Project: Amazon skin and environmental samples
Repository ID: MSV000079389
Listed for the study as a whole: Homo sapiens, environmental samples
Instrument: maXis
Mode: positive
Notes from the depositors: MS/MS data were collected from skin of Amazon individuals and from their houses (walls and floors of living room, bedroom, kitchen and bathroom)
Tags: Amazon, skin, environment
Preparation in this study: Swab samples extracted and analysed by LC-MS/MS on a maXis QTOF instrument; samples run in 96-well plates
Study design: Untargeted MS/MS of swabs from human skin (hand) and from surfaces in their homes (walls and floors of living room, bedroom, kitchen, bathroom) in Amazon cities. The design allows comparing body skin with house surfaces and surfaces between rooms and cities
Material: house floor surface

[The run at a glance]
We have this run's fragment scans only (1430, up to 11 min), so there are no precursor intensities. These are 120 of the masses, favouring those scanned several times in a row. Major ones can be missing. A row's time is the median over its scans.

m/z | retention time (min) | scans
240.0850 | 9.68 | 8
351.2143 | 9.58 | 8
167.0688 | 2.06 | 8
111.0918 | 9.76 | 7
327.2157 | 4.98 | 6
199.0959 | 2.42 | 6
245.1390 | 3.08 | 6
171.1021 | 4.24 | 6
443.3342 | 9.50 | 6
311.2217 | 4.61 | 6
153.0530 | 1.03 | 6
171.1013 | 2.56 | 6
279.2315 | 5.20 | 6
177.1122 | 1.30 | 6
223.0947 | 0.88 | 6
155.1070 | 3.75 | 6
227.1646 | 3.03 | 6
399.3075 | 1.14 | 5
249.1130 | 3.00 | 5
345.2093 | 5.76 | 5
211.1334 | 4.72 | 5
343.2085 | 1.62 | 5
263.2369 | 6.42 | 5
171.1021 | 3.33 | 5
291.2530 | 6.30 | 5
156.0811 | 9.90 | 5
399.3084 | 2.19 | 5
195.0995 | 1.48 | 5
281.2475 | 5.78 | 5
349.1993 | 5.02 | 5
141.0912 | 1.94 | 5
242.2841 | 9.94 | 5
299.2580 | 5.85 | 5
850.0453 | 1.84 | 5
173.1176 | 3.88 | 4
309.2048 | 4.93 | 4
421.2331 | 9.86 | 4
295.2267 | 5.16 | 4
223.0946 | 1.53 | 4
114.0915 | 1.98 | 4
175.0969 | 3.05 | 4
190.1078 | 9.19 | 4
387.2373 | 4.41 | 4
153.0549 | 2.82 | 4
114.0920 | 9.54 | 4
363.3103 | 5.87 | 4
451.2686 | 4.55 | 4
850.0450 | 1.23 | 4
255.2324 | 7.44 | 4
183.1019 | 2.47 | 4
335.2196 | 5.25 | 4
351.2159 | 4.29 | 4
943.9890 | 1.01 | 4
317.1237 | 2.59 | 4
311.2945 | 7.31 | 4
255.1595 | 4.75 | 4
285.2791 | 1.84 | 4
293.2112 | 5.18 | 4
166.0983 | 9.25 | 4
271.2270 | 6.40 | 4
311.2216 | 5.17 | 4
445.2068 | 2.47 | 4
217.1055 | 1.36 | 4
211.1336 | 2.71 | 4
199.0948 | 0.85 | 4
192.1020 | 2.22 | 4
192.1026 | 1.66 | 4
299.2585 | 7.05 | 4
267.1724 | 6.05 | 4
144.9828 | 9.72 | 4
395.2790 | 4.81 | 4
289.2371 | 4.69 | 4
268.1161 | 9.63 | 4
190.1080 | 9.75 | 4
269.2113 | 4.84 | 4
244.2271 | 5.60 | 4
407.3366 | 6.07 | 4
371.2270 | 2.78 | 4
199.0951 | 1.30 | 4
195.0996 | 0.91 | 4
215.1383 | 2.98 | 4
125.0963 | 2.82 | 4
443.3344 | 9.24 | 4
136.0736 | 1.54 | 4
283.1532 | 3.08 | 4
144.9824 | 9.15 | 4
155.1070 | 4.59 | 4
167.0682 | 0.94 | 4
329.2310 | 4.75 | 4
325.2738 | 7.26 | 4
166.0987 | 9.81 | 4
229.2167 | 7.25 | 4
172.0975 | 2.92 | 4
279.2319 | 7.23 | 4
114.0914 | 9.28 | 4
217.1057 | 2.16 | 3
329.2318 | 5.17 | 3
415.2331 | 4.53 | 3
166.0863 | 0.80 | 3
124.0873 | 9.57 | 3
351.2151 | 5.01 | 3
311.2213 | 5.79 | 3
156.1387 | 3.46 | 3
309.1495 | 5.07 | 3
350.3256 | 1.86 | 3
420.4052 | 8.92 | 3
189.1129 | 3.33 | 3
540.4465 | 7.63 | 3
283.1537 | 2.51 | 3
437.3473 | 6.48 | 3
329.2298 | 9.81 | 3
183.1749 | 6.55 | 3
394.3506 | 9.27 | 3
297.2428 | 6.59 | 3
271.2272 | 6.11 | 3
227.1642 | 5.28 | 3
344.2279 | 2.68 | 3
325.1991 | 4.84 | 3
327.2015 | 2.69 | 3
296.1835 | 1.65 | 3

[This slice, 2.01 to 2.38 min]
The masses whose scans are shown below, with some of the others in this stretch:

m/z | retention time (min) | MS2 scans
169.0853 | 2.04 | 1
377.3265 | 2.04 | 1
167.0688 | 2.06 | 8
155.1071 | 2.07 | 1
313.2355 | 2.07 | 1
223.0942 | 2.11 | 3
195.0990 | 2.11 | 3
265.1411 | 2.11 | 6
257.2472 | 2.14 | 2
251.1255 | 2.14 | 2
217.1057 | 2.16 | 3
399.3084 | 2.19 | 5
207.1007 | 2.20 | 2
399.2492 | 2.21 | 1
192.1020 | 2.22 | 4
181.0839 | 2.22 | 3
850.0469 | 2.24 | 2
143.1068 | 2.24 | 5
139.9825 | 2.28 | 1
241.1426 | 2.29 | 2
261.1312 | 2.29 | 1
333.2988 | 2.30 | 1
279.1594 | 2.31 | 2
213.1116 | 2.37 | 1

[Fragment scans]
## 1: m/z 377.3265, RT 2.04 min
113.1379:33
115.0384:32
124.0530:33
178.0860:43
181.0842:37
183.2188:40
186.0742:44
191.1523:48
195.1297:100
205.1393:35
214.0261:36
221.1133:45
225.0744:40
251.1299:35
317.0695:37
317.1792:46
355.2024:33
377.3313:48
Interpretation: Small ions: 115.0384 C5H7O3+. No confident formula. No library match.

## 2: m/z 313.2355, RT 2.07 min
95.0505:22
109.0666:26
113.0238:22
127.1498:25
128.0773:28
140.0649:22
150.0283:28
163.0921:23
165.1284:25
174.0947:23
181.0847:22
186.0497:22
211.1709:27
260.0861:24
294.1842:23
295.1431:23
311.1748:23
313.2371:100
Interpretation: Tentative composition C18H33O4+. The call may need more than this one scan. Some main peaks are unassigned, so the spectrum may be mixed.

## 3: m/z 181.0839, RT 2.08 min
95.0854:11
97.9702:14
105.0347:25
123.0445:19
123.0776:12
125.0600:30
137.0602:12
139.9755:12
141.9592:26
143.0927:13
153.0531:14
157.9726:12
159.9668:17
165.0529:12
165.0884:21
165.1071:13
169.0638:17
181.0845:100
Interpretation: Tentative composition C8H14NaO3+.

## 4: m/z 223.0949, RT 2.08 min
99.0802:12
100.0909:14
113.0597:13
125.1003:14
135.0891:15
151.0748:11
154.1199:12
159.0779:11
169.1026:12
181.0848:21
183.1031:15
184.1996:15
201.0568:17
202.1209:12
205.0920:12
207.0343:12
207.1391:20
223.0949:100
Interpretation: Tentative composition C10H16NaO4+. This scan alone may not settle the call.

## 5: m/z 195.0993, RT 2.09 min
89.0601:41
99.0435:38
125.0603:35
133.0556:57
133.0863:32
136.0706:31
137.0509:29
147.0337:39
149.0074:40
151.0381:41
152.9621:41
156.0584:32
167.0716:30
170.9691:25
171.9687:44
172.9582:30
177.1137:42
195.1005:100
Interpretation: Tentative composition C9H16NaO3+. This scan alone may not settle the call.

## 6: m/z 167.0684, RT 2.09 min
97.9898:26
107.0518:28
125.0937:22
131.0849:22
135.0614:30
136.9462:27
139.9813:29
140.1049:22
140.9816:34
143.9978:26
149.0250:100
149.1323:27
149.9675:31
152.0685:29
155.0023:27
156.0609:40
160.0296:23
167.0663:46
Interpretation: No confident formula. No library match.

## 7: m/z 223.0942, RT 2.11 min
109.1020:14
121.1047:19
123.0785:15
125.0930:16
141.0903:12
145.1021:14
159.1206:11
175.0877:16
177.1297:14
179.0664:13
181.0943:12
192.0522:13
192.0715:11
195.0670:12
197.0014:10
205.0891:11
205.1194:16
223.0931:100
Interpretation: Tentative composition C10H16NaO4+. Some main peaks are unassigned, so the spectrum may be mixed.

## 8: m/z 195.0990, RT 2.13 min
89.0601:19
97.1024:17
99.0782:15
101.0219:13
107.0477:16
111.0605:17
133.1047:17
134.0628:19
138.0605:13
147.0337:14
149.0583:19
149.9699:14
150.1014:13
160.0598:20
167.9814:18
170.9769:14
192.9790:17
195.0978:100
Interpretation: Tentative composition C9H16NaO3+. This scan alone may not settle the call.

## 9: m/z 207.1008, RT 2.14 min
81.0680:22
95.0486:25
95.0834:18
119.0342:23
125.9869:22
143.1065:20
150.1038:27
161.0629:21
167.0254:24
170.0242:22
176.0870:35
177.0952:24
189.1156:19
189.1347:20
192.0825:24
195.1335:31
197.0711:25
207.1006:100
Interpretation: Tentative composition C12H15O3+. This scan alone may not settle the call. Some main peaks are unassigned, so the spectrum may be mixed.

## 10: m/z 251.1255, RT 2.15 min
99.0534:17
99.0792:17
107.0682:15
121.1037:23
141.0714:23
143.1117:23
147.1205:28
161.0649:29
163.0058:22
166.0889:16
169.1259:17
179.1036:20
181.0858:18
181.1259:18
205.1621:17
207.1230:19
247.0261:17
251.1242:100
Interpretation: Tentative composition C12H20NaO4+. This scan alone may not settle the call. Some main peaks are unassigned, so the spectrum may be mixed.

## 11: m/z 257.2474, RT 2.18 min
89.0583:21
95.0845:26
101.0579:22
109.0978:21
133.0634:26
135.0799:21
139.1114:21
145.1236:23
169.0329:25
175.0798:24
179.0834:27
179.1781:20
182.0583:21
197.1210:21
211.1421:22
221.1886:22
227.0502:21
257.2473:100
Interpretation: Tentative composition C16H33O2+. Some main peaks are unassigned, so the spectrum may be mixed.

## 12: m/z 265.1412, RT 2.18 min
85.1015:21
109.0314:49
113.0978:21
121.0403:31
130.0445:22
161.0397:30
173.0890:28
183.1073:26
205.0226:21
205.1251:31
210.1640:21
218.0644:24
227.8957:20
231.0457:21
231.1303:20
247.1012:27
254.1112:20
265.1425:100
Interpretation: Small ions: 85.1015 C6H13+. No confident formula. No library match.

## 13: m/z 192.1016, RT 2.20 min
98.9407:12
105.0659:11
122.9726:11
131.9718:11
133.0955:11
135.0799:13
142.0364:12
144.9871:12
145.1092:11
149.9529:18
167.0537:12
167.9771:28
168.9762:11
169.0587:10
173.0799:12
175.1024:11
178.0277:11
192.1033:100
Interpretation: Tentative composition C11H14NO2+. This scan alone may not settle the call. Some main peaks are unassigned, so the spectrum may be mixed.

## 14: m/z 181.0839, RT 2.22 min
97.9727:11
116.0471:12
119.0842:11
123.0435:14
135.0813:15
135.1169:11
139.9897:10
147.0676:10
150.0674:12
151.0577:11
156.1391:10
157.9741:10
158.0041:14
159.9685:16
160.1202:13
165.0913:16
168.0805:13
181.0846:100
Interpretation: Composition C8H14NaO3+; not identified further. Another ion of the same compound would help confirm this. Some main peaks are unassigned, so the spectrum may be mixed.

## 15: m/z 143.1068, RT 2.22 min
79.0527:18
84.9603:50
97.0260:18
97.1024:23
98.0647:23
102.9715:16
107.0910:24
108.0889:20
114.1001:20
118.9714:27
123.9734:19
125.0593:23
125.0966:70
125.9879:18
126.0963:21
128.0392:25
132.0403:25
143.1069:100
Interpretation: Composition C8H15O2+; not identified further. Some main peaks are unassigned, so the spectrum may be mixed.

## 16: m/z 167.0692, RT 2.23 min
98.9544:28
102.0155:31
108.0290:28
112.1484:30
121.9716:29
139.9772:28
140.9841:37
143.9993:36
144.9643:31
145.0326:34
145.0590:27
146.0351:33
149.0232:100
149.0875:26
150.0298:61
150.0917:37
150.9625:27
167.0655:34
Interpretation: Tentative composition C9H11O3+. This scan alone may not settle the call. Some main peaks are unassigned, so the spectrum may be mixed.

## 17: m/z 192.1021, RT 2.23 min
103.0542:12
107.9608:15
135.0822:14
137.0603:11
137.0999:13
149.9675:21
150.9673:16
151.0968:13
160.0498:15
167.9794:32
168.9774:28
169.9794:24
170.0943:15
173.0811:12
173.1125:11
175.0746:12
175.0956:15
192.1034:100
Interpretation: Tentative composition C11H14NO2+. Some main peaks are unassigned, so the spectrum may be mixed.

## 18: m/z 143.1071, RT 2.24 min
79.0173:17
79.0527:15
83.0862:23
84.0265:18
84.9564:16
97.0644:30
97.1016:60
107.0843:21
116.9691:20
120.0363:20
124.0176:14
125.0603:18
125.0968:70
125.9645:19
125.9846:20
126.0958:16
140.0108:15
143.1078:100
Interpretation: Composition C8H15O2+; not identified further.

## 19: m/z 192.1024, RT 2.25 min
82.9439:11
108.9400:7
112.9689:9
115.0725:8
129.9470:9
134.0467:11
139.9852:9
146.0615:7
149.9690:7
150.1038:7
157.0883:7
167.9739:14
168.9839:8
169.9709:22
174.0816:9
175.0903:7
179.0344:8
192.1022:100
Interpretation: Tentative composition C11H14NO2+. This scan alone may not settle the call.

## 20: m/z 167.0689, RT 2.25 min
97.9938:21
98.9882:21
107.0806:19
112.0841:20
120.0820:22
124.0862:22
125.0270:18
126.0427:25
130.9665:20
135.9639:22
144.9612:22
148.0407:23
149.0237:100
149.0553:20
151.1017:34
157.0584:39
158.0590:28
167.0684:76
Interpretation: No confident formula. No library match.

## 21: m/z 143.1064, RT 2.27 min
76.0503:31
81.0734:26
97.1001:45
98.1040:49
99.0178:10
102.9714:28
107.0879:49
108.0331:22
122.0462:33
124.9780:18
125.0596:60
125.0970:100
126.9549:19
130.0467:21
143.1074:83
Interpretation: Likely formula C8H14O2 ([M+H]+, ion C8H15O2+).

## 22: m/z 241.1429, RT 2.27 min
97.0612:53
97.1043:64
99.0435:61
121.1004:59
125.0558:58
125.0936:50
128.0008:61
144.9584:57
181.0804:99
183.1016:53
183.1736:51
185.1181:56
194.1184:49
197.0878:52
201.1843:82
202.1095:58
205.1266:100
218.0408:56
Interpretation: Tentative composition C13H21O4+. This scan alone may not settle the call. Some main peaks are unassigned, so the spectrum may be mixed.

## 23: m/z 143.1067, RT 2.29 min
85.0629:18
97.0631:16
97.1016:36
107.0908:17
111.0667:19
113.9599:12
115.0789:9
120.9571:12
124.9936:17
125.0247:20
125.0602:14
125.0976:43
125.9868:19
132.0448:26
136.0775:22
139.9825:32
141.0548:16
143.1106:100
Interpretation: Mass differences fit CH2O2 to 97.1016. Small ions: 97.1016 C7H13+. No confident formula. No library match.

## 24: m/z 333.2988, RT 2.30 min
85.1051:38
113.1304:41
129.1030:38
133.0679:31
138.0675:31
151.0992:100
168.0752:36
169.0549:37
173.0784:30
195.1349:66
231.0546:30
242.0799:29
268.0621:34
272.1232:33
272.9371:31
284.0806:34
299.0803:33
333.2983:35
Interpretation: Small ions: 129.1030 C6H13N2O+. No confident formula. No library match.

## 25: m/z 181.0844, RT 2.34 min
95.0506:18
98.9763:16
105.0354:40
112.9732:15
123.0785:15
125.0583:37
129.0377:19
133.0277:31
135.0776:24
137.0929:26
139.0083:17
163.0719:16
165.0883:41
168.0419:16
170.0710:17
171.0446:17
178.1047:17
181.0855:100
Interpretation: Mass differences fit CH2O2 to 135.0776. No confident formula. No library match.

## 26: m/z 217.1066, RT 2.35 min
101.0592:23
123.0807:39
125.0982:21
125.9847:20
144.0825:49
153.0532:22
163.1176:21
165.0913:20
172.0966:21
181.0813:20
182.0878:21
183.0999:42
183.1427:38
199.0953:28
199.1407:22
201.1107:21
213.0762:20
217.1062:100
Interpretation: Tentative composition C10H17O5+. This scan alone may not settle the call.

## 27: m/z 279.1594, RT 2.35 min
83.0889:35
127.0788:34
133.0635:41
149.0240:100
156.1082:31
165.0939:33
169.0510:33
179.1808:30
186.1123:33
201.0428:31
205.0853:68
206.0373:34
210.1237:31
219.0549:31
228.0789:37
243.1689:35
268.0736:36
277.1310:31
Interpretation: Likely formula C16H22O4 ([M+H]+, ion C16H23O4+). Some main peaks are unassigned, so the spectrum may be mixed.

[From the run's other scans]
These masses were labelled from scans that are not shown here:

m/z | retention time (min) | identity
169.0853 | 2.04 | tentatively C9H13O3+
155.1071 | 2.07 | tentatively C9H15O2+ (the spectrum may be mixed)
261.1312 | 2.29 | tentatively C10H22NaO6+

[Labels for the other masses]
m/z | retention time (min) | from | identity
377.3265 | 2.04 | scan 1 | unknown
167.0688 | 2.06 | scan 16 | tentatively C9H11O3+ (the spectrum may be mixed)
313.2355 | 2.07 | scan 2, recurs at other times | tentatively C18H33O4+ (the spectrum may be mixed) (perhaps background, or a peak's tail)
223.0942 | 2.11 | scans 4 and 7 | tentatively C10H16NaO4+
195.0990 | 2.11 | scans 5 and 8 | tentatively C9H16NaO3+
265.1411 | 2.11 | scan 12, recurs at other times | unknown (perhaps background, or a peak's tail)
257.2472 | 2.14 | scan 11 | tentatively C16H33O2+ (the spectrum may be mixed)
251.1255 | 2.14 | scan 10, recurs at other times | tentatively C12H20NaO4+ (the spectrum may be mixed) (perhaps background, or a peak's tail)
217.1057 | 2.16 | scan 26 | tentatively C10H17O5+
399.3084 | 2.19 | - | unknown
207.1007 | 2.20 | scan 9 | tentatively C12H15O3+ (the spectrum may be mixed)
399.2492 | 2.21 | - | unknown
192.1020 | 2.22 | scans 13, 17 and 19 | tentatively C11H14NO2+ (the spectrum may be mixed)
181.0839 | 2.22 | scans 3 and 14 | tentatively C8H14NaO3+
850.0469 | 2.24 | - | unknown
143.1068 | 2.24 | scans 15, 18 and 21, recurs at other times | probably C8H14O2 [M+H]+ (perhaps background, or a peak's tail)
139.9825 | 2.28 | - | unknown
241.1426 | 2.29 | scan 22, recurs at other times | tentatively C13H21O4+ (the spectrum may be mixed) (perhaps background, or a peak's tail)
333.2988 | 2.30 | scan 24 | unknown
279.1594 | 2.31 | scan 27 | probably C16H22O4 [M+H]+ (the spectrum may be mixed)
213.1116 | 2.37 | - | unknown